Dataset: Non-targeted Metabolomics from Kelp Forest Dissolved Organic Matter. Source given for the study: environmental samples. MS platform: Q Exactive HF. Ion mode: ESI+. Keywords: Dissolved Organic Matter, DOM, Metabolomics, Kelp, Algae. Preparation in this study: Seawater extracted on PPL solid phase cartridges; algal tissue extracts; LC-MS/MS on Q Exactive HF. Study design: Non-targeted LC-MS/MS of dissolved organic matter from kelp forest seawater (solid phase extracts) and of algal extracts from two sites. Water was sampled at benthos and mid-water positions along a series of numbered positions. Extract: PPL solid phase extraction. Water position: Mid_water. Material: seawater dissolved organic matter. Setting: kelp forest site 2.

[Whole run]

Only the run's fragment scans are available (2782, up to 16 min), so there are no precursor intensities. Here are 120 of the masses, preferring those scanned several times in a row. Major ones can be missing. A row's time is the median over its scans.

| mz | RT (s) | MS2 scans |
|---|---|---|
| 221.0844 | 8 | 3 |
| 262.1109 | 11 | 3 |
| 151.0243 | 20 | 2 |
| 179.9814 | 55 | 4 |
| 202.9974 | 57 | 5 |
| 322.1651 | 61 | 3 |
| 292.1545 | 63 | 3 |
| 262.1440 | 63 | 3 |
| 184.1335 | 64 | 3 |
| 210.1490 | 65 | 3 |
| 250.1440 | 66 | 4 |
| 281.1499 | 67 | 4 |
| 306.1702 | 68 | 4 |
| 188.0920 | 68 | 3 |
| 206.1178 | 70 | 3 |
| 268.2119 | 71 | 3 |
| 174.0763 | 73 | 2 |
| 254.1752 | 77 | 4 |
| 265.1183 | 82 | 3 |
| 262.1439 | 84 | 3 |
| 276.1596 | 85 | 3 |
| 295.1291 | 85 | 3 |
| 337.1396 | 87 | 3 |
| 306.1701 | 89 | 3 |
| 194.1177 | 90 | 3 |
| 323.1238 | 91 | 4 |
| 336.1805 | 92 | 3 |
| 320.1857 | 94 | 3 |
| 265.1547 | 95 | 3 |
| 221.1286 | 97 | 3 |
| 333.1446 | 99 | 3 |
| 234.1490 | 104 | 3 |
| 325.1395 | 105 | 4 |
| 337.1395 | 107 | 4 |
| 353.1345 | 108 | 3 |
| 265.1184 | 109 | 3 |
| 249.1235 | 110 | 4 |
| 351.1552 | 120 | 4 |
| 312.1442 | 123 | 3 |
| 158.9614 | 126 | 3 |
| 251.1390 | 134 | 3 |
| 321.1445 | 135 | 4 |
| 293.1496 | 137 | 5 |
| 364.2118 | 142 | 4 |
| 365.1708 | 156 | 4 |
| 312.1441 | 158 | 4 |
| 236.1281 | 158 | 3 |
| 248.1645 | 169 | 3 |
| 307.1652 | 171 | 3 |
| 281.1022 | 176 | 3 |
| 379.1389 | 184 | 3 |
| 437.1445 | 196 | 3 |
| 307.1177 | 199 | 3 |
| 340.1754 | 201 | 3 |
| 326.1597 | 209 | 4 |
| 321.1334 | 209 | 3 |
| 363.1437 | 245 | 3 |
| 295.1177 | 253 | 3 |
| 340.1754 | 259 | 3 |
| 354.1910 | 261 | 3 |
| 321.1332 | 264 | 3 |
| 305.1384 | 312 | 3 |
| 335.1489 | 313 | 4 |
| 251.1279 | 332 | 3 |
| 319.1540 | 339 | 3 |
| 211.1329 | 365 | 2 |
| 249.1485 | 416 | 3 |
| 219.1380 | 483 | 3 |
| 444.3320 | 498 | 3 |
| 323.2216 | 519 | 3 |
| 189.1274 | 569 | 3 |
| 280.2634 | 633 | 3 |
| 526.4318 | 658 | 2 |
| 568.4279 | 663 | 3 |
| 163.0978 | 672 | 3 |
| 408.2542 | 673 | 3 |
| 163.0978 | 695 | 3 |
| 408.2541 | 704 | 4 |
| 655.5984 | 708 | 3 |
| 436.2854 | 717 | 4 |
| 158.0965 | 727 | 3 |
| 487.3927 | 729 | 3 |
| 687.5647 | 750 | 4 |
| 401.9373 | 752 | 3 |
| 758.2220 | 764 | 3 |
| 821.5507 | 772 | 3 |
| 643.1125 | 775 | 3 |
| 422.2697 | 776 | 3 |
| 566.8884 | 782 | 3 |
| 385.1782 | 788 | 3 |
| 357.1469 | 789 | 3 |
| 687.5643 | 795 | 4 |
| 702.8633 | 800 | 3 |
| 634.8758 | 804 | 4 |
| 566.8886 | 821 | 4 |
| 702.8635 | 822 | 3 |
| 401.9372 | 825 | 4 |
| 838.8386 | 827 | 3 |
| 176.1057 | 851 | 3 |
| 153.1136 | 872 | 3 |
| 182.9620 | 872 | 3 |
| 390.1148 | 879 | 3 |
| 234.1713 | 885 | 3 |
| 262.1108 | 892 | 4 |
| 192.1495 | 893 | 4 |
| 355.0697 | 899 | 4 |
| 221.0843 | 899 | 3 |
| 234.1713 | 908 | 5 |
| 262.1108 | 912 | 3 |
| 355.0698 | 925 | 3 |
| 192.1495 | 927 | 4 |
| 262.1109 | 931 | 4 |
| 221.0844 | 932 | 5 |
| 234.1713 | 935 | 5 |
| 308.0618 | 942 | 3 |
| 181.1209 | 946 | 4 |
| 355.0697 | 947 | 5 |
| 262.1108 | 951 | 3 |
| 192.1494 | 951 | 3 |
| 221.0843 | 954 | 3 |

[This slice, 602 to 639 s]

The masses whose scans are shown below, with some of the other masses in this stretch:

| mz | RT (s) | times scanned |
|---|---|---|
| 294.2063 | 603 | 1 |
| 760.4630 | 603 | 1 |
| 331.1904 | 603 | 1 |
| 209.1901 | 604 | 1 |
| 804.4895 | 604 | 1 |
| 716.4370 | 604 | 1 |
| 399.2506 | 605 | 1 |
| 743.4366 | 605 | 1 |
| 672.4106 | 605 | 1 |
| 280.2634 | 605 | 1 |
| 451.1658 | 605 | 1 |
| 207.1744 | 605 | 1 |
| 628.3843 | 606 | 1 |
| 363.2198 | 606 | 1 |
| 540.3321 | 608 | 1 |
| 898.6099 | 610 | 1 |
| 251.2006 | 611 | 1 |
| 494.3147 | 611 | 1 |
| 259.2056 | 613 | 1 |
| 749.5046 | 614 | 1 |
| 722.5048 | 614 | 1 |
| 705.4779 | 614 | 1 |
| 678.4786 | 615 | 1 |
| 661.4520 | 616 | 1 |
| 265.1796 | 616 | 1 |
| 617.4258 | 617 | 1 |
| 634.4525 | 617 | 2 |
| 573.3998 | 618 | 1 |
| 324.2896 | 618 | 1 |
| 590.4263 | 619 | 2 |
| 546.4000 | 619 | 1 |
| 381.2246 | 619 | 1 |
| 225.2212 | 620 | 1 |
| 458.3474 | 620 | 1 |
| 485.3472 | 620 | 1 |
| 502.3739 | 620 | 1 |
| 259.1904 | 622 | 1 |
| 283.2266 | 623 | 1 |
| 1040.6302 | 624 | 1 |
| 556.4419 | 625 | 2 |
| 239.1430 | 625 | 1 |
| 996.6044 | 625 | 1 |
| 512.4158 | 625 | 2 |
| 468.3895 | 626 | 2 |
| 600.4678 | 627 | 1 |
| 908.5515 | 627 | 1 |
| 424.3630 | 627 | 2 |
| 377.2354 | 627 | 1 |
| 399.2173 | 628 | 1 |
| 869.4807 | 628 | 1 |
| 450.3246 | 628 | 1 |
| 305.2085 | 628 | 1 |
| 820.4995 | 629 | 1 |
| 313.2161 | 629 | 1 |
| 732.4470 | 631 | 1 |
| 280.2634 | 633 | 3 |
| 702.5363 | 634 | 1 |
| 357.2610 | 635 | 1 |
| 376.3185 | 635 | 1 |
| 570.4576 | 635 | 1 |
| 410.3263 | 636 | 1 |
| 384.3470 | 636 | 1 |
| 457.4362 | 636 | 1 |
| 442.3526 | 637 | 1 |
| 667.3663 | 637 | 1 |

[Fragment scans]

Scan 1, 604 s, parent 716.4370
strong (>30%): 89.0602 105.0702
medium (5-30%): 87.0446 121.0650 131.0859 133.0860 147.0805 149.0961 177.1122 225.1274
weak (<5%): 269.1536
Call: Tentative composition C40H62NO10+. (p = 0.57).
Peak assignments: m/z 225.1274 C16H17O+; m/z 149.0961 C10H13O+; m/z 147.0805 C10H11O+; m/z 131.0859 C10H11+; m/z 121.0650 C8H9O+; m/z 105.0702 C8H9+; m/z 87.0446 C4H7O2+

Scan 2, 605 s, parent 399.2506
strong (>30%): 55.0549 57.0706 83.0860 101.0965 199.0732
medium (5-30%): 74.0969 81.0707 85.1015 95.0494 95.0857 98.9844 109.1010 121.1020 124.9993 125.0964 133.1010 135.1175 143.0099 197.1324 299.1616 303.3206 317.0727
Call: C18H39O7P, seen as [M+H]+; assigned to Tri(butoxyethyl)phosphate, CCCCOCCOP(=O)(OCCOCCCC)OCCOCCCC. (p = 0.93).
Peak assignments: m/z 199.0732 C6H16O5P+; m/z 197.1324 C15H17+; m/z 143.0099 C2H8O5P+; m/z 135.1175 C10H15+; m/z 133.1010 C10H13+; m/z 125.0964 C8H13O+; m/z 124.9993 C2H6O4P+; m/z 121.1020 C9H13+; m/z 109.1010 C8H13+; m/z 101.0965 C6H13O+; m/z 98.9844 H4O4P+; m/z 95.0857 C7H11+; m/z 95.0494 C6H7O+; m/z 85.1015 C6H13+; m/z 83.0860 C6H11+; m/z 81.0707 C6H9+; m/z 57.0706 C4H9+; m/z 55.0549 C4H7+
Candidates for C18H39O7P [M+H]+, with the chance of each: 93% Tri(butoxyethyl)phosphate, CCCCOCCOP(=O)(OCCOCCCC)OCCOCCCC; 7% not listed

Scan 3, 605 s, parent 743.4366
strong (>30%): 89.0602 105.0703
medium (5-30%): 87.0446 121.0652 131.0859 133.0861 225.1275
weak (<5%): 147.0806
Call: Low-mass fragments fit 133.0861 C6H13O3+, 131.0859 C10H11+, 121.0652 C8H9O+, 105.0703 C8H9+, 89.0602 C4H9O2+, 87.0446 C4H7O2+. No formula scored well. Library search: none.

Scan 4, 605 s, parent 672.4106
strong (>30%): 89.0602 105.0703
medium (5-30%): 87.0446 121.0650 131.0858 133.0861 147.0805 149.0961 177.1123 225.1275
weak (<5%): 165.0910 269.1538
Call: Formula candidates: C38H58NO9+, score 0.78. Assuming C38H58NO9+: fragments: 269.1538 C18H21O2+, 225.1275 C16H17O+, 165.0910 C10H13O2+, 149.0961 C10H13O+, 147.0805 C10H11O+, 131.0858 C10H11+, 121.0650 C8H9O+, 105.0703 C8H9+, 87.0446 C4H7O2+. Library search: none.

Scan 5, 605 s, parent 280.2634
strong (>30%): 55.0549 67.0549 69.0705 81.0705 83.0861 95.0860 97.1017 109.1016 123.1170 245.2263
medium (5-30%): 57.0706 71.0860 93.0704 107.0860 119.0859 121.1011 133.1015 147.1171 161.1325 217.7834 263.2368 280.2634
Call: Tentatively the lipid FA 18:2 amide (C18H33NO, [M+H]+). (p = 0.66).
Peak assignments: m/z 280.2634 precursor; m/z 263.2368 C18H31O+ (NH3 lost); m/z 245.2263 C18H29+ (H2O + NH3 lost); m/z 147.1171 C11H15+; m/z 133.1015 C10H13+; m/z 123.1170 C9H15+; m/z 121.1011 C9H13+; m/z 119.0859 C9H11+; m/z 109.1016 C8H13+; m/z 107.0860 C8H11+; m/z 97.1017 C7H13+; m/z 95.0860 C7H11+; m/z 93.0704 C7H9+; m/z 83.0861 C6H11+; m/z 81.0705 C6H9+; m/z 71.0860 C5H11+; m/z 69.0705 C5H9+; m/z 67.0549 C5H7+; m/z 57.0706 C4H9+; m/z 55.0549 C4H7+

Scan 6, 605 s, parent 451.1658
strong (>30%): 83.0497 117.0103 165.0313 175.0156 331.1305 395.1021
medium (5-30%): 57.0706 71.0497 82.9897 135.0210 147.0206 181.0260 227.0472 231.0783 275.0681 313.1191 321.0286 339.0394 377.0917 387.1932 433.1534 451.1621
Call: Tentative composition C19H33O8P2+. (p = 0.61).
Peak assignments: m/z 451.1621 precursor; m/z 395.1021 C15H25O8P2+ (C4H8 lost); m/z 377.0917 C15H23O7P2+ (C4H10O lost); m/z 339.0394 C11H17O8P2+; m/z 231.0783 C10H16O4P+; m/z 227.0472 C10H12O4P+; m/z 181.0260 C5H10O5P+; m/z 175.0156 C6H8O4P+; m/z 165.0313 C5H10O4P+; m/z 147.0206 C5H8O3P+; m/z 135.0210 C4H8O3P+; m/z 83.0497 C5H7O+; m/z 82.9897 H4O3P+; m/z 71.0497 C4H7O+; m/z 57.0706 C4H9+

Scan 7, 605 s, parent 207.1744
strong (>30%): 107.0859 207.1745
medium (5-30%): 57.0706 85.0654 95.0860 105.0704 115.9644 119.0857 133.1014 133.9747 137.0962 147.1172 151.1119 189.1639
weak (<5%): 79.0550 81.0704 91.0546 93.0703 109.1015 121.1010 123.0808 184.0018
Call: Likely formula C14H22O ([M+H]+, ion C14H23O+). (p = 0.72).
Peak assignments: m/z 207.1745 precursor; m/z 189.1639 C14H21+ (H2O lost); m/z 151.1119 C10H15O+ (C4H8 lost); m/z 147.1172 C11H15+ (C3H8O lost); m/z 137.0962 C9H13O+ (C5H10 lost); m/z 133.1014 C10H13+ (C4H10O lost); m/z 123.0808 C8H11O+ (C6H12 lost); m/z 121.1010 C9H13+ (C5H10O lost); m/z 119.0857 C9H11+ (C5H12O lost); m/z 109.1015 C8H13+ (C6H10O lost); m/z 107.0859 C8H11+; m/z 105.0704 C8H9+; m/z 95.0860 C7H11+; m/z 93.0703 C7H9+; m/z 91.0546 C7H7+; m/z 85.0654 C5H9O+; m/z 81.0704 C6H9+; m/z 79.0550 C6H7+; m/z 57.0706 C4H9+

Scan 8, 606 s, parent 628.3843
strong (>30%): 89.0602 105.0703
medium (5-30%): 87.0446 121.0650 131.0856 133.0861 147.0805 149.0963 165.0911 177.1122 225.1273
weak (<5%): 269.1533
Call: Tentative composition C36H54NO8+. This scan alone may not settle the call. (p = 0.76).
Peak assignments: m/z 225.1273 C16H17O+; m/z 165.0911 C10H13O2+; m/z 149.0963 C10H13O+; m/z 147.0805 C10H11O+; m/z 131.0856 C10H11+; m/z 121.0650 C8H9O+; m/z 105.0703 C8H9+; m/z 87.0446 C4H7O2+

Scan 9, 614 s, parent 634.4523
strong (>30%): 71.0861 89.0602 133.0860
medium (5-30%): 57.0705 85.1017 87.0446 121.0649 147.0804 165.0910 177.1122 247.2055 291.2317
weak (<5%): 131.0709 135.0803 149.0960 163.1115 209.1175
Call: Neutral formula C33H60O10 ([M+NH4]+); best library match Nonoxynol-9, SMILES CCCCCCCCCc1ccc(OCCOCCOCCOCCOCCOCCOCCOCCOCCO)cc1.
Peak assignments: m/z 291.2317 C19H31O2+; m/z 247.2055 C17H27O+; m/z 209.1175 C12H17O3+; m/z 177.1122 C8H17O4+; m/z 165.0910 C10H13O2+; m/z 163.1115 C11H15O+; m/z 149.0960 C10H13O+; m/z 147.0804 C10H11O+; m/z 135.0803 C9H11O+; m/z 133.0860 C6H13O3+; m/z 131.0709 C6H11O3+; m/z 121.0649 C8H9O+; m/z 89.0602 C4H9O2+; m/z 87.0446 C4H7O2+; m/z 85.1017 C6H13+; m/z 71.0861 C5H11+; m/z 57.0705 C4H9+

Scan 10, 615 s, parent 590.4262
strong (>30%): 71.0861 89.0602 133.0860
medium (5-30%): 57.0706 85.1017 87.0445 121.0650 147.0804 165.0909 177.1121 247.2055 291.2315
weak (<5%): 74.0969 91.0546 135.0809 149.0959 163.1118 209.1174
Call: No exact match. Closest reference: Nonoxynol-9, CCCCCCCCCc1ccc(OCCOCCOCCOCCOCCOCCOCCOCCOCCO)cc1 ([M+NH4]+ 634.4525), shifted by -44.0262 (-C2H4O). 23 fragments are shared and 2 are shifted. Likely C31H56O9, observed as [M+NH4]+. The formula is firmer than the structure.
Peak assignments: m/z 247.2055 C17H27O+; m/z 209.1174 C12H17O3+; m/z 165.0909 C10H13O2+; m/z 163.1118 C11H15O+; m/z 149.0959 C10H13O+; m/z 147.0804 C10H11O+; m/z 135.0809 C9H11O+; m/z 121.0650 C8H9O+; m/z 91.0546 C7H7+; m/z 87.0445 C4H7O2+; m/z 85.1017 C6H13+; m/z 71.0861 C5H11+; m/z 57.0706 C4H9+

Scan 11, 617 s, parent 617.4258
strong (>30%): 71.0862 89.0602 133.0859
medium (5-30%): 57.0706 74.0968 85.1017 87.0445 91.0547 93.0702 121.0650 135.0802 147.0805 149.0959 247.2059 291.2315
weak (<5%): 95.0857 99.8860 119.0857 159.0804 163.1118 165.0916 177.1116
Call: Elutes with scan 9, and together they fit one molecule, C33H60O10, as [M+NH4]+ there and [M+H]+ here. [M+H]+ of C33H60O10, probably Nonoxynol-9, CCCCCCCCCc1ccc(OCCOCCOCCOCCOCCOCCOCCOCCOCCO)cc1. (p = 0.74).
Peak assignments: m/z 247.2059 C17H27O+; m/z 165.0916 C10H13O2+; m/z 149.0959 C10H13O+; m/z 147.0805 C10H11O+; m/z 135.0802 C9H11O+; m/z 133.0859 C6H13O3+; m/z 121.0650 C8H9O+; m/z 119.0857 C9H11+; m/z 93.0702 C7H9+; m/z 91.0547 C7H7+ benzyl/tropylium; m/z 89.0602 C4H9O2+; m/z 87.0445 C4H7O2+; m/z 85.1017 C6H13+; m/z 71.0862 C5H11+; m/z 57.0706 C4H9+
Candidates for C33H60O10 [M+H]+, with the chance of each: 74% Nonoxynol-9, CCCCCCCCCc1ccc(OCCOCCOCCOCCOCCOCCOCCOCCOCCO)cc1; 4% CCC(C)CC(C)(CC)c1ccc(OCCOCCOCCOCCOCCOCCOCCOCCOCCO)cc1; 22% not listed

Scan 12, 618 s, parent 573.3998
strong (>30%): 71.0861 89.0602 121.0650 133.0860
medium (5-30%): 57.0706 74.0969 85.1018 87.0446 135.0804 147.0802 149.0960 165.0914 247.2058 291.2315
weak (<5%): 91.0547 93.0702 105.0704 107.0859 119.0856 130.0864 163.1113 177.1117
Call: Elutes with scan 10, and together they fit one molecule, C31H56O9, as [M+NH4]+ there and [M+H]+ here. Tentatively CCCCCCCCCc1ccc(OCCOCCOCCOCCOCCOCCOCCOCCO)cc1 or a related isomer (C31H56O9, [M+H]+). (p = 0.53).
Peak assignments: m/z 247.2058 C17H27O+; m/z 165.0914 C10H13O2+; m/z 163.1113 C11H15O+; m/z 149.0960 C10H13O+; m/z 147.0802 C10H11O+; m/z 135.0804 C9H11O+; m/z 121.0650 C8H9O+; m/z 87.0446 C4H7O2+; m/z 85.1018 C6H13+; m/z 71.0861 C5H11+; m/z 57.0706 C4H9+
Candidates for C31H56O9 [M+H]+, with the chance of each: 36% CCCCCCCCCc1ccc(OCCOCCOCCOCCOCCOCCOCCOCCO)cc1; 4% CCCCCCC(C)(C)c1ccc(OCCOCCOCCOCCOCCOCCOCCOCCO)cc1; 3% CCCCC(CCCC)c1ccc(OCCOCCOCCOCCOCCOCCOCCOCCO)cc1; 57% not listed

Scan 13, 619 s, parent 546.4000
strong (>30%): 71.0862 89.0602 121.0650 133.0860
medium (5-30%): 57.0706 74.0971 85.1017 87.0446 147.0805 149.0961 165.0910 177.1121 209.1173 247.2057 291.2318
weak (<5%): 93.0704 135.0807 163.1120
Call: Ion formula C29H56NO8+; adduct and structure open. (p = 1.00).
Peak assignments: m/z 291.2318 C19H31O2+; m/z 247.2057 C17H27O+; m/z 209.1173 C12H17O3+; m/z 165.0910 C10H13O2+; m/z 163.1120 C11H15O+; m/z 149.0961 C10H13O+; m/z 147.0805 C10H11O+; m/z 135.0807 C9H11O+; m/z 121.0650 C8H9O+; m/z 93.0704 C7H9+; m/z 87.0446 C4H7O2+; m/z 85.1017 C6H13+; m/z 71.0862 C5H11+; m/z 57.0706 C4H9+

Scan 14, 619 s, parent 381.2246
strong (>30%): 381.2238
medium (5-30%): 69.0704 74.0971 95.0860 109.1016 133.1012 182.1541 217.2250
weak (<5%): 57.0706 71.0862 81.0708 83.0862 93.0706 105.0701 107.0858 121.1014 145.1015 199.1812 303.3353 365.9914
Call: Low-mass fragments fit 145.1015 C11H13+, 133.1012 C10H13+, 121.1014 C9H13+, 109.1016 C8H13+, 107.0858 C8H11+, 105.0701 C8H9+, 95.0860 C7H11+, 93.0706 C7H9+, 83.0862 C6H11+, 74.0971 C4H12N+, 71.0862 C5H11+, 69.0704 C5H9+. No formula scored well. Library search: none.

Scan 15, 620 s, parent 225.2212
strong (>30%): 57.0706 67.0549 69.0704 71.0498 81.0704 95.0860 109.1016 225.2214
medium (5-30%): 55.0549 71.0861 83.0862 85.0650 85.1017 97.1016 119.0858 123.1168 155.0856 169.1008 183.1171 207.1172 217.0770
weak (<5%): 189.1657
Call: Ion formula C15H29O+; adduct and structure open. (p = 1.00).
Peak assignments: m/z 225.2214 precursor; m/z 123.1168 C9H15+; m/z 109.1016 C8H13+; m/z 97.1016 C7H13+; m/z 95.0860 C7H11+; m/z 85.1017 C6H13+; m/z 85.0650 C5H9O+; m/z 83.0862 C6H11+; m/z 81.0704 C6H9+; m/z 71.0861 C5H11+; m/z 71.0498 C4H7O+; m/z 69.0704 C5H9+; m/z 67.0549 C5H7+; m/z 57.0706 C4H9+; m/z 55.0549 C4H7+
Candidates, with the chance of each: 8% pentadec-2-en-4-one, CC=CC(=O)CCCCCCCCCCC as [M+H]+; 4% 2-hydroxypentadecan-4-one, CCCCCCCCCCCC(=O)CC(C)O as [M+H-H2O]+; 3% 1-hydroxypentadecan-4-one, CCCCCCCCCCCC(=O)CCCO as [M+H-H2O]+; 3% pentadec-3-en-2-one, CCCCCCCCCCCC=CC(C)=O as [M+H]+; 82% not listed

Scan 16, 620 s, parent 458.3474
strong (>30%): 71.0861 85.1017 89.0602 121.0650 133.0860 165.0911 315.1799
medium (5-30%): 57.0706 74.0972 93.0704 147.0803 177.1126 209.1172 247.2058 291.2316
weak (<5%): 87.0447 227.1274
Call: Ion formula C25H48NO6+; adduct and structure open. (p = 1.00).
Peak assignments: m/z 247.2058 C17H27O+; m/z 209.1172 C12H17O3+; m/z 165.0911 C10H13O2+; m/z 147.0803 C10H11O+; m/z 121.0650 C8H9O+; m/z 93.0704 C7H9+; m/z 87.0447 C4H7O2+; m/z 85.1017 C6H13+; m/z 71.0861 C5H11+; m/z 57.0706 C4H9+

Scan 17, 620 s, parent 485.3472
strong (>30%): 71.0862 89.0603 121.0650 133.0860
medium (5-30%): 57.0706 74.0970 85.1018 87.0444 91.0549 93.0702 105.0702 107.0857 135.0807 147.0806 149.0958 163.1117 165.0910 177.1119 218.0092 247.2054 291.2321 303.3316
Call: Tentatively CCCCCCCCCc1ccc(OCCOCCOCCOCCOCCOCCO)cc1 or a related isomer (C27H48O7, [M+H]+). (p = 0.52).
Peak assignments: m/z 291.2321 C19H31O2+; m/z 247.2054 C17H27O+; m/z 165.0910 C10H13O2+; m/z 163.1117 C11H15O+; m/z 149.0958 C10H13O+; m/z 147.0806 C10H11O+; m/z 135.0807 C9H11O+; m/z 121.0650 C8H9O+; m/z 107.0857 C8H11+; m/z 105.0702 C8H9+; m/z 93.0702 C7H9+; m/z 91.0549 C7H7+; m/z 87.0444 C4H7O2+; m/z 85.1018 C6H13+; m/z 71.0862 C5H11+; m/z 57.0706 C4H9+
Candidates for C27H48O7 [M+H]+, with the chance of each: 32% CCCCCCCCCc1ccc(OCCOCCOCCOCCOCCOCCO)cc1; 12% CCCCCCC(C)(C)c1ccc(OCCOCCOCCOCCOCCOCCO)cc1; 4% CCC(C)CCC(CC)c1ccc(OCCOCCOCCOCCOCCOCCO)cc1; 52% not listed

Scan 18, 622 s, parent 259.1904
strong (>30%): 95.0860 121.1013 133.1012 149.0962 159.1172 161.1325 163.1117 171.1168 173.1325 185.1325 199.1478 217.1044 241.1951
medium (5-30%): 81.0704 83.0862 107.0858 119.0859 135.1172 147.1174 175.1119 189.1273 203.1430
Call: Tentative composition C14H27O4+. (p = 0.84).
Peak assignments: m/z 189.1273 C13H17O+; m/z 175.1119 C12H15O+; m/z 173.1325 C13H17+; m/z 171.1168 C13H15+; m/z 163.1117 C11H15O+; m/z 161.1325 C12H17+; m/z 159.1172 C12H15+; m/z 147.1174 C11H15+; m/z 135.1172 C10H15+; m/z 133.1012 C10H13+; m/z 121.1013 C9H13+; m/z 119.0859 C9H11+; m/z 107.0858 C8H11+; m/z 95.0860 C7H11+; m/z 83.0862 C6H11+; m/z 81.0704 C6H9+

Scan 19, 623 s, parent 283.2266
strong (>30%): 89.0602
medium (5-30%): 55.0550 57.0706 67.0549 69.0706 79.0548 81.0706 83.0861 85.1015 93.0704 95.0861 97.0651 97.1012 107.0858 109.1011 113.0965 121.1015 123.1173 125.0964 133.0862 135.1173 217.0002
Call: Ion formula C17H31O3+; adduct and structure open. (p = 0.91).
Peak assignments: m/z 135.1173 C10H15+; m/z 125.0964 C8H13O+; m/z 123.1173 C9H15+; m/z 121.1015 C9H13+; m/z 113.0965 C7H13O+; m/z 109.1011 C8H13+; m/z 107.0858 C8H11+; m/z 97.1012 C7H13+; m/z 97.0651 C6H9O+; m/z 95.0861 C7H11+; m/z 93.0704 C7H9+; m/z 85.1015 C6H13+; m/z 83.0861 C6H11+; m/z 81.0706 C6H9+; m/z 79.0548 C6H7+; m/z 69.0706 C5H9+; m/z 67.0549 C5H7+; m/z 57.0706 C4H9+; m/z 55.0550 C4H7+

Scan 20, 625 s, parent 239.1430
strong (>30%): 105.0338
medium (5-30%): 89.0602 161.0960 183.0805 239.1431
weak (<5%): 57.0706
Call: Ion formula C17H19O+; adduct and structure open. (p = 1.00). Class: Benzene and substituted derivatives.
Peak assignments: m/z 239.1431 precursor; m/z 183.0805 C13H11O+ (C4H8 lost); m/z 161.0960 C11H13O+ (C6H6 lost); m/z 105.0338 C7H5O+

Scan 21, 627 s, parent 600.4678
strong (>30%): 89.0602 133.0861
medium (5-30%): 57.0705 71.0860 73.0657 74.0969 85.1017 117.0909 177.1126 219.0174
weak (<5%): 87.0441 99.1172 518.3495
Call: Ion formula C30H66NO10+; adduct and structure open. (p = 1.00).
Peak assignments: m/z 177.1126 C8H17O4+; m/z 133.0861 C6H13O3+; m/z 117.0909 C6H13O2+; m/z 89.0602 C4H9O2+; m/z 87.0441 C4H7O2+; m/z 85.1017 C6H13+; m/z 73.0657 C4H9O+; m/z 71.0860 C5H11+; m/z 57.0705 C4H9+

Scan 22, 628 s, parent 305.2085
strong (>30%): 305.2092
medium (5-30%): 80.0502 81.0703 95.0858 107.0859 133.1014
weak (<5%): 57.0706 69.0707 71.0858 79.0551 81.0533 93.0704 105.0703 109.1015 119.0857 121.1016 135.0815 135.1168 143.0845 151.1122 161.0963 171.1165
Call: Ion formula C17H30NaO3+; adduct and structure open. This ion alone may not settle the call. (p = 0.90).
Peak assignments: m/z 305.2092 precursor; m/z 161.0963 C11H13O+; m/z 151.1122 C10H15O+; m/z 135.1168 C10H15+; m/z 135.0815 C9H11O+; m/z 133.1014 C10H13+; m/z 121.1016 C9H13+; m/z 119.0857 C9H11+; m/z 109.1015 C8H13+; m/z 107.0859 C8H11+; m/z 105.0703 C8H9+; m/z 95.0858 C7H11+; m/z 93.0704 C7H9+; m/z 81.0703 C6H9+; m/z 79.0551 C6H7+; m/z 71.0858 C5H11+; m/z 69.0707 C5H9+; m/z 57.0706 C4H9+

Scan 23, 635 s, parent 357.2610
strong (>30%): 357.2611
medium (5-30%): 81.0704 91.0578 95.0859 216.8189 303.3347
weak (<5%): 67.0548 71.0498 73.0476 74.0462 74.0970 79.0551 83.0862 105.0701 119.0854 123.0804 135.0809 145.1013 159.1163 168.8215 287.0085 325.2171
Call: Ion formula C18H38NaO5+; adduct and structure open. This ion alone may not settle the call.

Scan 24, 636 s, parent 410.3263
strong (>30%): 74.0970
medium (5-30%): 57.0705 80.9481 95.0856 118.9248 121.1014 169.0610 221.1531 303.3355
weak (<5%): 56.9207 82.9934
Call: Ion formula C24H44NO4+; adduct and structure open. (p = 0.99).
Peak assignments: m/z 121.1014 C9H13+; m/z 95.0856 C7H11+; m/z 74.0970 C4H12N+; m/z 57.0705 C4H9+

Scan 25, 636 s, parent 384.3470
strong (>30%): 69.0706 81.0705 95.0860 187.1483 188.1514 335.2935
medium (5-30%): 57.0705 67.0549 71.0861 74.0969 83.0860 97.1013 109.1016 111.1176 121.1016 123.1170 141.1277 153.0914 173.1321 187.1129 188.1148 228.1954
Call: Tentative composition C23H46NO3+. (p = 0.84).
Peak assignments: m/z 187.1483 C14H19+; m/z 173.1321 C13H17+; m/z 153.0914 C9H13O2+; m/z 141.1277 C9H17O+; m/z 123.1170 C9H15+; m/z 121.1016 C9H13+; m/z 111.1176 C8H15+; m/z 109.1016 C8H13+; m/z 97.1013 C7H13+; m/z 95.0860 C7H11+; m/z 83.0860 C6H11+; m/z 81.0705 C6H9+; m/z 74.0969 C4H12N+; m/z 71.0861 C5H11+; m/z 69.0706 C5H9+; m/z 67.0549 C5H7+; m/z 57.0705 C4H9+

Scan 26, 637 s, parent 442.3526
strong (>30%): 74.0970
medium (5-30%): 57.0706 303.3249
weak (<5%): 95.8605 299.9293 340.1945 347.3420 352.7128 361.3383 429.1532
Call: Low-mass fragments fit 74.0970 C4H12N+. Formula candidates: C25H48NO5+, score 0.29. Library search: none.

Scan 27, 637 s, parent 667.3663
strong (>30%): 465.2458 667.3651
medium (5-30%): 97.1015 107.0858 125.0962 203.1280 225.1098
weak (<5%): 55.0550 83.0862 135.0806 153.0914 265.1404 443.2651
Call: Likely formula C33H56O12 ([M+Na]+, ion C33H56NaO12+). (p = 0.97).
Peak assignments: m/z 667.3651 precursor; m/z 465.2458 C23H38NaO8+; m/z 443.2651 C23H39O8+; m/z 225.1098 C10H18NaO4+; m/z 203.1280 C10H19O4+; m/z 153.0914 C9H13O2+; m/z 135.0806 C9H11O+; m/z 125.0962 C8H13O+; m/z 107.0858 C8H11+; m/z 97.1015 C7H13+; m/z 83.0862 C6H11+; m/z 55.0550 C4H7+
Candidates for C33H56O12 [M+Na]+, with the chance of each: 20% COC(=O)CCCCCCCC(=O)OCC(COC(=O)CCCCCCCC(=O)OC)OC(=O)CCCCCCCC(=O)OC (in silico); 80% not listed

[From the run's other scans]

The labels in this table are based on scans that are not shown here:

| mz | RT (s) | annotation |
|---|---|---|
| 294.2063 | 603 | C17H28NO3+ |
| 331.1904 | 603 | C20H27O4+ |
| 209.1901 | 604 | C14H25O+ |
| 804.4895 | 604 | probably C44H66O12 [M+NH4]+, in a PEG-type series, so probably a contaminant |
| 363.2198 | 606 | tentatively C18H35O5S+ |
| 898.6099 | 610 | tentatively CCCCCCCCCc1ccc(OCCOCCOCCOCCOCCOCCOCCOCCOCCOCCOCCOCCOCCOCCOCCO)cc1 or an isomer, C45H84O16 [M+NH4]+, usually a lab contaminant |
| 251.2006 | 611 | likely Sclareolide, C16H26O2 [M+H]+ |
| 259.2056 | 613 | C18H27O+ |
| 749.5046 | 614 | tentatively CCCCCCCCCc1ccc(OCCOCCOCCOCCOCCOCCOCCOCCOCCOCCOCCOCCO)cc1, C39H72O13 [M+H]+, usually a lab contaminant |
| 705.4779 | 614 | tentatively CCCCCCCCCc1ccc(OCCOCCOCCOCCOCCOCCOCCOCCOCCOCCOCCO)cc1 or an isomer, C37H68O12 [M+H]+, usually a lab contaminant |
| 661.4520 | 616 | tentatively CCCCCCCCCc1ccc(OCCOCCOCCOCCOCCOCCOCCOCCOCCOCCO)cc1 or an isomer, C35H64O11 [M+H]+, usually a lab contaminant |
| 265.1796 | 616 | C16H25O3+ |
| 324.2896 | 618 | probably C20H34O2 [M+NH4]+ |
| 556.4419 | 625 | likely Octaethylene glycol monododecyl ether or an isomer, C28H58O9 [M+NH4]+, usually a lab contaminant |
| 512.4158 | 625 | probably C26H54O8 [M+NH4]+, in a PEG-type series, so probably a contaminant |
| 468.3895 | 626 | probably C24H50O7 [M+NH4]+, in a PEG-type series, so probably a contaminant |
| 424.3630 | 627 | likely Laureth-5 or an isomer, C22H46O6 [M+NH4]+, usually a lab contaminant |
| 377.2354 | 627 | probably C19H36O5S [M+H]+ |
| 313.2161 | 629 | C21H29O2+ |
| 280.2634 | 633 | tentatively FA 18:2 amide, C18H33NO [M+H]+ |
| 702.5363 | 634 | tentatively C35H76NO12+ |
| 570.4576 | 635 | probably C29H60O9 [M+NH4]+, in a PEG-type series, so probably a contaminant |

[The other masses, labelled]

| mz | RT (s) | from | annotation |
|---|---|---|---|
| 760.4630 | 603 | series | probably a PEG-type polymer or detergent, one of a series 44.026 Da apart in neutral mass |
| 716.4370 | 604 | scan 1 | tentatively C40H62NO10+, in a PEG-type series, so probably a contaminant |
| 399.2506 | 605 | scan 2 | Tri(butoxyethyl)phosphate, C18H39O7P [M+H]+, usually a lab contaminant |
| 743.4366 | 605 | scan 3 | no label |
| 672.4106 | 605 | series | probably a PEG-type polymer or detergent, one of a series 44.026 Da apart in neutral mass |
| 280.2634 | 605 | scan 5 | tentatively FA 18:2 amide, C18H33NO [M+H]+ |
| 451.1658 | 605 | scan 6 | tentatively C19H33O8P2+ |
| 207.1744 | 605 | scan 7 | probably C14H22O [M+H]+ |
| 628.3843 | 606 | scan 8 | tentatively C36H54NO8+, in a PEG-type series, so probably a contaminant |
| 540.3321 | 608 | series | probably a PEG-type polymer or detergent, one of a series 44.026 Da apart in neutral mass |
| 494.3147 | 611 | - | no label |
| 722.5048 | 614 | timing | probably [M+NH4]+ of the molecule that gives 705.4779 (C37H68O12), usually a lab contaminant |
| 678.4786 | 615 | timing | probably [M+NH4]+ of the molecule that gives 661.4520 (C35H64O11), usually a lab contaminant |
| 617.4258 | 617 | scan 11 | likely Nonoxynol-9, C33H60O10 [M+H]+, usually a lab contaminant |
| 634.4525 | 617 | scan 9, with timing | probably [M+NH4]+ of the molecule that gives 617.4258 (likely Nonoxynol-9), usually a lab contaminant |
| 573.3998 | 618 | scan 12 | tentatively CCCCCCCCCc1ccc(OCCOCCOCCOCCOCCOCCOCCOCCO)cc1 or an isomer, C31H56O9 [M+H]+, usually a lab contaminant |
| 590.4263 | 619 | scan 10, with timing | probably [M+NH4]+ of the molecule that gives 573.3998 (tentatively CCCCCCCCCc1ccc(OCCOCCOCCOCCOCCOCCOCCOCCO)cc1 or an isomer), usually a lab contaminant |
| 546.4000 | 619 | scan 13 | C29H56NO8+, in a PEG-type series, so probably a contaminant |
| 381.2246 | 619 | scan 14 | no label |
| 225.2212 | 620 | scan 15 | C15H29O+ |
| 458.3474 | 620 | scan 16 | C25H48NO6+, in a PEG-type series, so probably a contaminant |
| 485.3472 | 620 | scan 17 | tentatively CCCCCCCCCc1ccc(OCCOCCOCCOCCOCCOCCO)cc1 or an isomer, C27H48O7 [M+H]+, usually a lab contaminant |
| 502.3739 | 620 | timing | probably [M+NH4]+ of the molecule that gives 485.3472 (tentatively CCCCCCCCCc1ccc(OCCOCCOCCOCCOCCOCCO)cc1 or an isomer), usually a lab contaminant |
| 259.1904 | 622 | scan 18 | tentatively C14H27O4+ |
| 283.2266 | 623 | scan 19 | C17H31O3+ |
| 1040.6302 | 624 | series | probably a PEG-type polymer or detergent, one of a series 44.026 Da apart in neutral mass |
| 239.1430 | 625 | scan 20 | C17H19O+ |
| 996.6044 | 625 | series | probably a PEG-type polymer or detergent, one of a series 44.026 Da apart in neutral mass |
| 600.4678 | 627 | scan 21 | C30H66NO10+, in a PEG-type series, so probably a contaminant |
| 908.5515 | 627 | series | probably a PEG-type polymer or detergent, one of a series 44.026 Da apart in neutral mass |
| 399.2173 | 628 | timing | probably [M+Na]+ of the molecule that gives 377.2354 (C19H36O5S) |
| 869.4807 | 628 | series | probably a PEG-type polymer or detergent, one of a series 44.026 Da apart in neutral mass |
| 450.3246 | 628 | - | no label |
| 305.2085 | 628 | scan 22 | probably C17H30NaO3+ |
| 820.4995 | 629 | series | probably a PEG-type polymer or detergent, one of a series 44.026 Da apart in neutral mass |
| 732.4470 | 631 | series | probably a PEG-type polymer or detergent, one of a series 44.026 Da apart in neutral mass |
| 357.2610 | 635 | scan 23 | probably C18H38NaO5+ |
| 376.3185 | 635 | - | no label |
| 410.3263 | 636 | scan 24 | C24H44NO4+ |
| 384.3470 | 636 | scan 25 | tentatively C23H46NO3+ |
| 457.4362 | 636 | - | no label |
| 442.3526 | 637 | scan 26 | no label |
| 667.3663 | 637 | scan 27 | probably C33H56O12 [M+Na]+ |

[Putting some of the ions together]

- At 614 s, 2 masses probably come from one molecule, tentatively CCCCCCCCCc1ccc(OCCOCCOCCOCCOCCOCCOCCOCCOCCOCCOCCO)cc1 or an isomer (C37H68O12), usually a lab contaminant: 705.4779 [M+H]+ and 722.5048 [M+NH4]+.
- At 616 s, 2 masses probably come from one molecule, tentatively CCCCCCCCCc1ccc(OCCOCCOCCOCCOCCOCCOCCOCCOCCOCCO)cc1 or an isomer (C35H64O11), usually a lab contaminant: 661.4520 [M+H]+ and 678.4786 [M+NH4]+.
- At 617 s, 2 masses probably come from one molecule, likely Nonoxynol-9 (C33H60O10), usually a lab contaminant: 617.4258 [M+H]+ and 634.4525 [M+NH4]+.
- At 618 s, 2 masses probably come from one molecule, tentatively CCCCCCCCCc1ccc(OCCOCCOCCOCCOCCOCCOCCOCCO)cc1 or an isomer (C31H56O9), usually a lab contaminant: 573.3998 [M+H]+ and 590.4263 [M+NH4]+.
- At 620 s, 2 masses probably come from one molecule, tentatively CCCCCCCCCc1ccc(OCCOCCOCCOCCOCCOCCO)cc1 or an isomer (C27H48O7), usually a lab contaminant: 485.3472 [M+H]+ and 502.3739 [M+NH4]+.
- At 627 s, 2 masses probably come from one molecule, C19H36O5S: 377.2354 [M+H]+ and 399.2173 [M+Na]+.